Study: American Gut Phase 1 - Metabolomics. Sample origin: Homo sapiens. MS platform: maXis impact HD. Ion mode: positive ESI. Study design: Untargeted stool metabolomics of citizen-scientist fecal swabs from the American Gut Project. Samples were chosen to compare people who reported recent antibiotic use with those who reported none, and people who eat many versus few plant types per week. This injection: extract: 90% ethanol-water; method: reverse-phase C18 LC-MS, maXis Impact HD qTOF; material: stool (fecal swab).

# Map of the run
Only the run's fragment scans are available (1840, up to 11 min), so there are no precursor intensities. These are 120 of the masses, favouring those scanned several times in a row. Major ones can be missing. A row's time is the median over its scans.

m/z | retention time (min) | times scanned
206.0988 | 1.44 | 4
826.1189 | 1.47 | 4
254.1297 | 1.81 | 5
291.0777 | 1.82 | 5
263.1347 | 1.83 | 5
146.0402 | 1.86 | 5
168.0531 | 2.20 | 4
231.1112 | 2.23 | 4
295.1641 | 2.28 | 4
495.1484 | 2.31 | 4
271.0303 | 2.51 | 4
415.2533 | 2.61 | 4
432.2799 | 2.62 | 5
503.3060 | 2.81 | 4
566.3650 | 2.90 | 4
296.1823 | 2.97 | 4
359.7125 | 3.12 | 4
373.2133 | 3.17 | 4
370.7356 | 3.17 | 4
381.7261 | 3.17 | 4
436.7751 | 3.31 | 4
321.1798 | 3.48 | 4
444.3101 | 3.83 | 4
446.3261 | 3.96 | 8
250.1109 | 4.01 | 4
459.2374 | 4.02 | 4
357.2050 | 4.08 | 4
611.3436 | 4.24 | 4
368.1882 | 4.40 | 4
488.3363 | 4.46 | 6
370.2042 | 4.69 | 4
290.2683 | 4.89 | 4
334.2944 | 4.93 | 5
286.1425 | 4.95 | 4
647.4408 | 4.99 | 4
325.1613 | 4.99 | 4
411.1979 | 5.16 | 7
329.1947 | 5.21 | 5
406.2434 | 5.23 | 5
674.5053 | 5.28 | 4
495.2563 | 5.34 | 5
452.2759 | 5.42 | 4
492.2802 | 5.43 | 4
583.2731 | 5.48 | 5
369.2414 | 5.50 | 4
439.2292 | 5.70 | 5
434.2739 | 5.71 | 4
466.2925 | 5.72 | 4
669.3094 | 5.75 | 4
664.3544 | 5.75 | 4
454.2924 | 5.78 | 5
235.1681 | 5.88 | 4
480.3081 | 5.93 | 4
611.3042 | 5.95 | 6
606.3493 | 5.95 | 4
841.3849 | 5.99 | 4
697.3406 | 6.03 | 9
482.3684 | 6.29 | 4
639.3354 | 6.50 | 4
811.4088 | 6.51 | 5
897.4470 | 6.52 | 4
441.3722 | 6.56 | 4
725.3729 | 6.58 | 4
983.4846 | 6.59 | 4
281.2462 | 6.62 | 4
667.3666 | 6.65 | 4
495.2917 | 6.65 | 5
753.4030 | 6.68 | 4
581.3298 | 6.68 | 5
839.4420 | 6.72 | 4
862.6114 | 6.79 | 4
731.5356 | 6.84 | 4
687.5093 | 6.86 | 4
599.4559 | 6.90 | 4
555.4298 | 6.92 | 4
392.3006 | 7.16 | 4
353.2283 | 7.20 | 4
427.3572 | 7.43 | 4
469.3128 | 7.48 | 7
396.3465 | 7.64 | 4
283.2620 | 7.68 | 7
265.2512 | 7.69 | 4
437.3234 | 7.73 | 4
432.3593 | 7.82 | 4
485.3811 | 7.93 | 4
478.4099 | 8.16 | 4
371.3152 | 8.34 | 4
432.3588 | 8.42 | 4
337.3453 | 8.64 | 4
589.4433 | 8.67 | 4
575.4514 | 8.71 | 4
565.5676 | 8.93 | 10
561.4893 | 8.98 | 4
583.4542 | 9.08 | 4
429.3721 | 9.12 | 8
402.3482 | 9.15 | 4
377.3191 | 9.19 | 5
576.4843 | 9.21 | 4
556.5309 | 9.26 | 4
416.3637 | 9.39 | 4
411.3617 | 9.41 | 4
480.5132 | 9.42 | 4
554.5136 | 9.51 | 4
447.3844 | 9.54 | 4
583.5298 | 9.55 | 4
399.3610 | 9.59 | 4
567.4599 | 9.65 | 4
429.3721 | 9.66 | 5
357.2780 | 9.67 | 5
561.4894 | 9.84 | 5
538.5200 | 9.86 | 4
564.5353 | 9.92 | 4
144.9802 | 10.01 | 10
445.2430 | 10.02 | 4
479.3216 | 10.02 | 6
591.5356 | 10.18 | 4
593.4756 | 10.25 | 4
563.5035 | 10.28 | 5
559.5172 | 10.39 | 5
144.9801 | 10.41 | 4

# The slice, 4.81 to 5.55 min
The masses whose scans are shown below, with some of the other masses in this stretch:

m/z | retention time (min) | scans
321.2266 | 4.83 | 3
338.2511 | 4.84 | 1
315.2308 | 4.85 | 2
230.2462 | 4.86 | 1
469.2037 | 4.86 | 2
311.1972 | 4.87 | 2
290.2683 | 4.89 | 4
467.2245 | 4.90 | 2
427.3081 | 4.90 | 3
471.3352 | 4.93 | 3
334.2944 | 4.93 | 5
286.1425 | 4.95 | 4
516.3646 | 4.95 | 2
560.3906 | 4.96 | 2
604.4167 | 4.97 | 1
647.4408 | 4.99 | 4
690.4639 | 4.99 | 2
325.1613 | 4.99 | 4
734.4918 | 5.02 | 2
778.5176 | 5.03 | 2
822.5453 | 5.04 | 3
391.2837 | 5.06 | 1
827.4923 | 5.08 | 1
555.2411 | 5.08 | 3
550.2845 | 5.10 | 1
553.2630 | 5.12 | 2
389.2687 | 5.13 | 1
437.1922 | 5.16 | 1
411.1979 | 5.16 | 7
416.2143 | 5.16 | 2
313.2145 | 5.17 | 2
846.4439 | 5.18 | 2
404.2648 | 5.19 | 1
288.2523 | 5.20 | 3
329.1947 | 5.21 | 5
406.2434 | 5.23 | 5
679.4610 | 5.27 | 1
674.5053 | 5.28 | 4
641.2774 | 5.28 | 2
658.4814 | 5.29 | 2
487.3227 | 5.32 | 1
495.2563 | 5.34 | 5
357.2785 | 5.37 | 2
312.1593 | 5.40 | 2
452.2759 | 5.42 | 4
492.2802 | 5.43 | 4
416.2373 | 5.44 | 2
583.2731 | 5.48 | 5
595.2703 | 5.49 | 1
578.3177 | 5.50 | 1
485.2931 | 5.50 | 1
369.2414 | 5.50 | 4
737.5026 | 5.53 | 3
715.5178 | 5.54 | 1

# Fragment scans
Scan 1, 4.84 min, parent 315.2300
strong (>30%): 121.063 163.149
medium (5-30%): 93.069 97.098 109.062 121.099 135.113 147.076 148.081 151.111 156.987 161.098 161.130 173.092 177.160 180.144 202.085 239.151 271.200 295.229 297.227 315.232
The ion is C21H31O2+. A better scan would help confirm this.

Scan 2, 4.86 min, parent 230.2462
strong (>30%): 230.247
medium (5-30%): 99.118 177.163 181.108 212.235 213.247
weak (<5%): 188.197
The ion is C14H32NO+. A better scan would help confirm this.

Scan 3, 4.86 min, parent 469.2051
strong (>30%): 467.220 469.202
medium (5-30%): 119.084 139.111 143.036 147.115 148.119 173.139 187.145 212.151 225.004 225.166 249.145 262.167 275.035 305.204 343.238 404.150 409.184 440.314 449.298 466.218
Tentative composition C21H34NaO10+. A better scan would help confirm this.

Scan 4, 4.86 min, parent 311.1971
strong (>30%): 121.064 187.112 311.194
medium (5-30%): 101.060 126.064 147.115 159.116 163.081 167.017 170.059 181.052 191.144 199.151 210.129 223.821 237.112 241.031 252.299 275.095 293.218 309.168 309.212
Tentative composition C16H27N2O4+. This spectrum alone may not be enough to confirm it.

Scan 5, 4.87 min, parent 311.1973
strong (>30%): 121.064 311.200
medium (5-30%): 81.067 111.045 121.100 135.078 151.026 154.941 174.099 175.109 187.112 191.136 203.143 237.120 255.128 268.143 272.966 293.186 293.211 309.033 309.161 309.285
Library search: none. Formula: undetermined. Small ions: 121.100 C9H13+.

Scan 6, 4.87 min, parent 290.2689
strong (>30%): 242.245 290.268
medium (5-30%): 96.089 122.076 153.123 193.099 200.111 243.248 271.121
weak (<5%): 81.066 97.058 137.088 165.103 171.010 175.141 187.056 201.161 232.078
Tentative composition C16H36NO3+.

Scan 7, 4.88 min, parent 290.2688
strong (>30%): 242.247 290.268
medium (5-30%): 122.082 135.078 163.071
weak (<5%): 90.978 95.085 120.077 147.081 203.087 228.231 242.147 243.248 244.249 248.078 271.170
Ion C16H36NO3+, likely [M+H]+ of C16H35NO3; structure open.

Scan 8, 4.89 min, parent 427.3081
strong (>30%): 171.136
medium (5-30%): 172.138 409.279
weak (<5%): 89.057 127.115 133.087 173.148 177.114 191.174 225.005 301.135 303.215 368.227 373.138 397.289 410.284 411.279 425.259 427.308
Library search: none. Formula candidates: C25H39N4O2+, score 0.26.

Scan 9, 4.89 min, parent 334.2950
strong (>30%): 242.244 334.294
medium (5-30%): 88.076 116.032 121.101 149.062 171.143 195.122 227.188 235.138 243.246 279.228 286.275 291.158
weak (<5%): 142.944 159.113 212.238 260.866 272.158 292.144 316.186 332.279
Tentative composition C18H40NO4+. A better scan would help confirm this.

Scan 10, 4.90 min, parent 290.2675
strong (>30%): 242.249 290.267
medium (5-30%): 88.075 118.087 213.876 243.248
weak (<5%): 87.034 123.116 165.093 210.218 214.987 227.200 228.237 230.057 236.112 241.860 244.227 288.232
The ion is C16H36NO3+. A better scan would help confirm this.

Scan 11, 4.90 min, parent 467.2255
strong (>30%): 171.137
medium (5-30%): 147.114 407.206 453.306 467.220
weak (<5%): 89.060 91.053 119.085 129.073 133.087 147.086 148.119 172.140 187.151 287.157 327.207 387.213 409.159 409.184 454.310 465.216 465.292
Tentative composition C22H36NaO9+. A better scan would help confirm this. Confidence 0.79.
Peak formulas, by exact mass:
- 171.137: C10H19O2+

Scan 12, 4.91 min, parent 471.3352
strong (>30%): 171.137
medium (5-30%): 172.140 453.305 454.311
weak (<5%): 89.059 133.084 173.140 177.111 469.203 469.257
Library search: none. Formula candidates: C27H43N4O3+, score 0.12. Small ions: 171.137 C10H19O2+.

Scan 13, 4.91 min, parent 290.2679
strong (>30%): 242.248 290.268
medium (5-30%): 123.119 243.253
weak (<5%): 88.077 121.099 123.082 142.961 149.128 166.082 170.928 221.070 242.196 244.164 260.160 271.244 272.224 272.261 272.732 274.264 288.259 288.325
The ion is C16H36NO3+. A better scan would help confirm this.

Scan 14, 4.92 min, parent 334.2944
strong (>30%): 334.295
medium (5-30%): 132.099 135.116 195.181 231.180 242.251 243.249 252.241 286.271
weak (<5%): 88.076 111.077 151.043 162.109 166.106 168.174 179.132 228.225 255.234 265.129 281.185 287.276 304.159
Tentative composition C18H40NO4+. A better scan would help confirm this.

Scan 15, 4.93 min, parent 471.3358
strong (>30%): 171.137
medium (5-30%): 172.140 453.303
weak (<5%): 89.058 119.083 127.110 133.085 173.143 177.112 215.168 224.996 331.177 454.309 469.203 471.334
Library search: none. Formula candidates: C24H47N4O3S+, score 0.14. Small ions: 171.137 C10H19O2+.

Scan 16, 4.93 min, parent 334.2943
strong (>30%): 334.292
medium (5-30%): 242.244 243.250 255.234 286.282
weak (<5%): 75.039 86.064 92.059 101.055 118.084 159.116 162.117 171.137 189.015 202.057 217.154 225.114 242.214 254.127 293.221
Tentative composition C18H40NO4+. A better scan would help confirm this.

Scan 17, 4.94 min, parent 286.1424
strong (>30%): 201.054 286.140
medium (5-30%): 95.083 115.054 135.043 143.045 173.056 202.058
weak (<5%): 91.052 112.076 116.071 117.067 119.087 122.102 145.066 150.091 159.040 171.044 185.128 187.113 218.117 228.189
The ion is C17H20NO3+. Confidence 0.98. Likely class: Benzodioxoles. A better scan would help confirm this.
Peak formulas, by exact mass:
- 286.140: precursor
- 218.117: C13H16NO2+ (loss of C4H4O)
- 201.054: C12H9O3+ (loss of C5H11N)
- 135.043: C8H7O2+
- 115.054: C9H7+

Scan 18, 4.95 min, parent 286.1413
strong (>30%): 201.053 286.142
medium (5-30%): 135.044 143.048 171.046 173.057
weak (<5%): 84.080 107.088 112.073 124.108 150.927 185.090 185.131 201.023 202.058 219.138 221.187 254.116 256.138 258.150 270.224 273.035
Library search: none. Formula candidates: C10H25NO6P+, score 0.18. Small ions: 84.080 C5H10N+.

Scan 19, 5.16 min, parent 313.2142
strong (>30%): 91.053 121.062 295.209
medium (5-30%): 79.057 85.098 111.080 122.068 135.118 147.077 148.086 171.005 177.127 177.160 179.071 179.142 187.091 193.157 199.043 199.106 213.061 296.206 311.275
The ion is C21H29O2+. A better scan would help confirm this. Some main peaks are unassigned, so the spectrum may be mixed.

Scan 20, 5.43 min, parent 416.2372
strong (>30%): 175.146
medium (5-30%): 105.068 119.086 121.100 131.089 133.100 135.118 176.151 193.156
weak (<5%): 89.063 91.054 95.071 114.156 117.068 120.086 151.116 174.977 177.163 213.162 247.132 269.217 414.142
Ion C23H34N3O2S+, likely [M+H]+ of C23H33N3O2S; structure open. Confidence 0.73.
Possible structures for C23H33N3O2S [M+H]+ (probability):
- Cc1cc(C(C)(C)C)cc(C)c1CN1CCN(c2ccc(S(N)(=O)=O)cc2)CC1 53%
- something else 47%
Peak formulas, by exact mass:
- 175.146: C13H19+
- 133.100: C10H13+
- 131.089: C7H15S+
- 121.100: C9H13+
- 117.068: C9H9+
- 105.068: C8H9+

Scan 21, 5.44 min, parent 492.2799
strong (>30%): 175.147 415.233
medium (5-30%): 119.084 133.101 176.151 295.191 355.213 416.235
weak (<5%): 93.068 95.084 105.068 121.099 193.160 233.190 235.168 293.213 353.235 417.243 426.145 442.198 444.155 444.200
Ion C23H42NO10+, likely [M+NH4]+ of C23H38O10; structure open. Confidence 0.85.
Possible structures for C23H38O10 [M+NH4]+ (probability):
- (4,6,7,9-tetraacetyloxy-5-propyldecan-2-yl) acetate, CCCC(C(CC(C)OC(C)=O)OC(C)=O)C(OC(C)=O)C(CC(C)OC(C)=O)OC(C)=O 9%
- CCCC(CC(CC(CC(CC(C)OC(C)=O)OC(C)=O)OC(C)=O)OC(C)=O)OC(C)=O (in silico) 5%
- something else 86%
Peak formulas, by exact mass:
- 235.168: C15H23O2+
- 175.147: C13H19+
- 119.084: C9H11+
- 105.068: C8H9+

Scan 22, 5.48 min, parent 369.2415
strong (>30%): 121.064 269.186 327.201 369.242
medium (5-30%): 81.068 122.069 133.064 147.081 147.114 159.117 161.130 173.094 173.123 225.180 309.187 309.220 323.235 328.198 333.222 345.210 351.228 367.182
Tentative composition C24H33O3+.

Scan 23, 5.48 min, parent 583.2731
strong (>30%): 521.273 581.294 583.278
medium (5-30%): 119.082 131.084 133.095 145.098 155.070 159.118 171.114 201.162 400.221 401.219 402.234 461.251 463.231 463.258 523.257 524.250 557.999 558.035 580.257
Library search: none. Formula: undetermined. Small ions: 155.070 C8H11O3+, 131.084 C10H11+.

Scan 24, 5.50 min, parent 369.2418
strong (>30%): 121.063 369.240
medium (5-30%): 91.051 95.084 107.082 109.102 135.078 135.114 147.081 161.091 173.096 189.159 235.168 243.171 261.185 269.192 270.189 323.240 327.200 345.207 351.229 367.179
Tentative composition C24H33O3+.

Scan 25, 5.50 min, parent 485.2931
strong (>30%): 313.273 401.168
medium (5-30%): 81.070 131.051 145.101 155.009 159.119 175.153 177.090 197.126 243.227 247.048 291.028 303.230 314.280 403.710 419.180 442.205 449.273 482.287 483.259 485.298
Tentative composition C26H45O6S+. A better scan would help confirm this.

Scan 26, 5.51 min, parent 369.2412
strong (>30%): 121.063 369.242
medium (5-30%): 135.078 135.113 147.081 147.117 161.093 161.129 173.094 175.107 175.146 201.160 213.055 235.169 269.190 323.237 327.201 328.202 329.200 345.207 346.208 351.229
The ion is C24H33O3+. A better scan would help confirm this. Confidence 0.95.
Peak formulas, by exact mass:
- 369.242: precursor
- 351.229: C24H31O2+ (loss of H2O)
- 328.202: C21H28O3+•
- 235.169: C15H23O2+
- 173.094: C12H13O+
- 121.063: C8H9O+

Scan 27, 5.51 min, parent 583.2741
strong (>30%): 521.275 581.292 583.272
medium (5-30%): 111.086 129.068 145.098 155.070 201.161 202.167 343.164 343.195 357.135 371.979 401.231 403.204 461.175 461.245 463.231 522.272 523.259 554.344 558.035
Tentative composition C27H44NaO12+. A better scan would help confirm this.

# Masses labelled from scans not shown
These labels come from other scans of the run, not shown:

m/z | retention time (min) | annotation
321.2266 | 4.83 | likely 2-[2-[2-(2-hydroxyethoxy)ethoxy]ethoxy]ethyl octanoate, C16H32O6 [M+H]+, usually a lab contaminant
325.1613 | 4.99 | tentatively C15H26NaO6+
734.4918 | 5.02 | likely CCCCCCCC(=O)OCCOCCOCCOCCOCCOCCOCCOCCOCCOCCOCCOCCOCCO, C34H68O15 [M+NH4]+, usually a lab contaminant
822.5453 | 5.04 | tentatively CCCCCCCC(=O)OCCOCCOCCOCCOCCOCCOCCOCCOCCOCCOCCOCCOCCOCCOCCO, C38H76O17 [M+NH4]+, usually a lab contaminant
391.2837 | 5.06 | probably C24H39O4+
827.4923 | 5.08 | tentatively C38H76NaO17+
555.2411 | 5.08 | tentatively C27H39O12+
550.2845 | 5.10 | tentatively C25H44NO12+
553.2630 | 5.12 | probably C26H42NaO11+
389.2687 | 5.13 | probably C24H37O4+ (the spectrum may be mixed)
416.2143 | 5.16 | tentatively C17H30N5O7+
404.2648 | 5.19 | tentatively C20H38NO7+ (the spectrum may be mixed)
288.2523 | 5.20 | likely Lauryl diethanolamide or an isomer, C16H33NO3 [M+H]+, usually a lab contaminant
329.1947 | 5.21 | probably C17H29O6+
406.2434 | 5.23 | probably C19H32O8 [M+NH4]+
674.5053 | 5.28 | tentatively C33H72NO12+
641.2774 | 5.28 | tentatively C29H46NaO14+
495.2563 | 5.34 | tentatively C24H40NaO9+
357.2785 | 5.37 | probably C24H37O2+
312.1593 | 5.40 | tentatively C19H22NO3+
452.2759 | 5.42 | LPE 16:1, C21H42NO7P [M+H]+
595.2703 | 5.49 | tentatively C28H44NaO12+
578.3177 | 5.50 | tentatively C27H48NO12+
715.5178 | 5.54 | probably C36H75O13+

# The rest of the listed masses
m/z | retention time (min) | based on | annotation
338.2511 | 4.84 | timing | probably [M+NH4]+ of the molecule that gives 321.2266 (C16H32O6), usually a lab contaminant
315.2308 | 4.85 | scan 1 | probably C21H31O2+
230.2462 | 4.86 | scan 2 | probably C14H32NO+
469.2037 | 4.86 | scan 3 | tentatively C21H34NaO10+
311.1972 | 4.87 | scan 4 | tentatively C16H27N2O4+
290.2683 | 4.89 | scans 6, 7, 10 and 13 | probably C16H35NO3 [M+H]+
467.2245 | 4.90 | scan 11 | tentatively C22H36NaO9+
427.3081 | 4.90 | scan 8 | unassigned
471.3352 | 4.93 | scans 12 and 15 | unassigned
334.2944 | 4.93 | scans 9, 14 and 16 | tentatively C18H40NO4+
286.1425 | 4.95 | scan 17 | probably C17H20NO3+
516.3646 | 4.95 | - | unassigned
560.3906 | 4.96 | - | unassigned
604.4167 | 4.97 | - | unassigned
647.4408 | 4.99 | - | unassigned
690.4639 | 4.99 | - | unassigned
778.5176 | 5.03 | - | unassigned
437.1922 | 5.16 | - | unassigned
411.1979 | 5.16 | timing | probably [M+Na]+ of the molecule that gives 406.2434 (C19H32O8)
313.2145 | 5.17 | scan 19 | probably C21H29O2+ (the spectrum may be mixed)
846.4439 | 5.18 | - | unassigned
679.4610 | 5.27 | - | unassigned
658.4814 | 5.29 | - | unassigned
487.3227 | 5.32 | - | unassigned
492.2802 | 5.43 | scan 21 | probably C23H38O10 [M+NH4]+
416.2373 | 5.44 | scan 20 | probably C23H33N3O2S [M+H]+
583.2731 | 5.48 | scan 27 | tentatively C27H44NaO12+
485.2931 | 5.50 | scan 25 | tentatively C26H45O6S+
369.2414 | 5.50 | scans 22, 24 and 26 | tentatively C24H33O3+
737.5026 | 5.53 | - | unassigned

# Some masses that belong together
- At 4.83 min, 2 masses probably come from one molecule, likely 2-[2-[2-(2-hydroxyethoxy)ethoxy]ethoxy]ethyl octanoate (C16H32O6), usually a lab contaminant: 321.2266 [M+H]+ and 338.2511 [M+NH4]+.
- At 5.23 min, 2 masses probably come from one molecule, C19H32O8: 406.2434 [M+NH4]+ and 411.1979 [M+Na]+.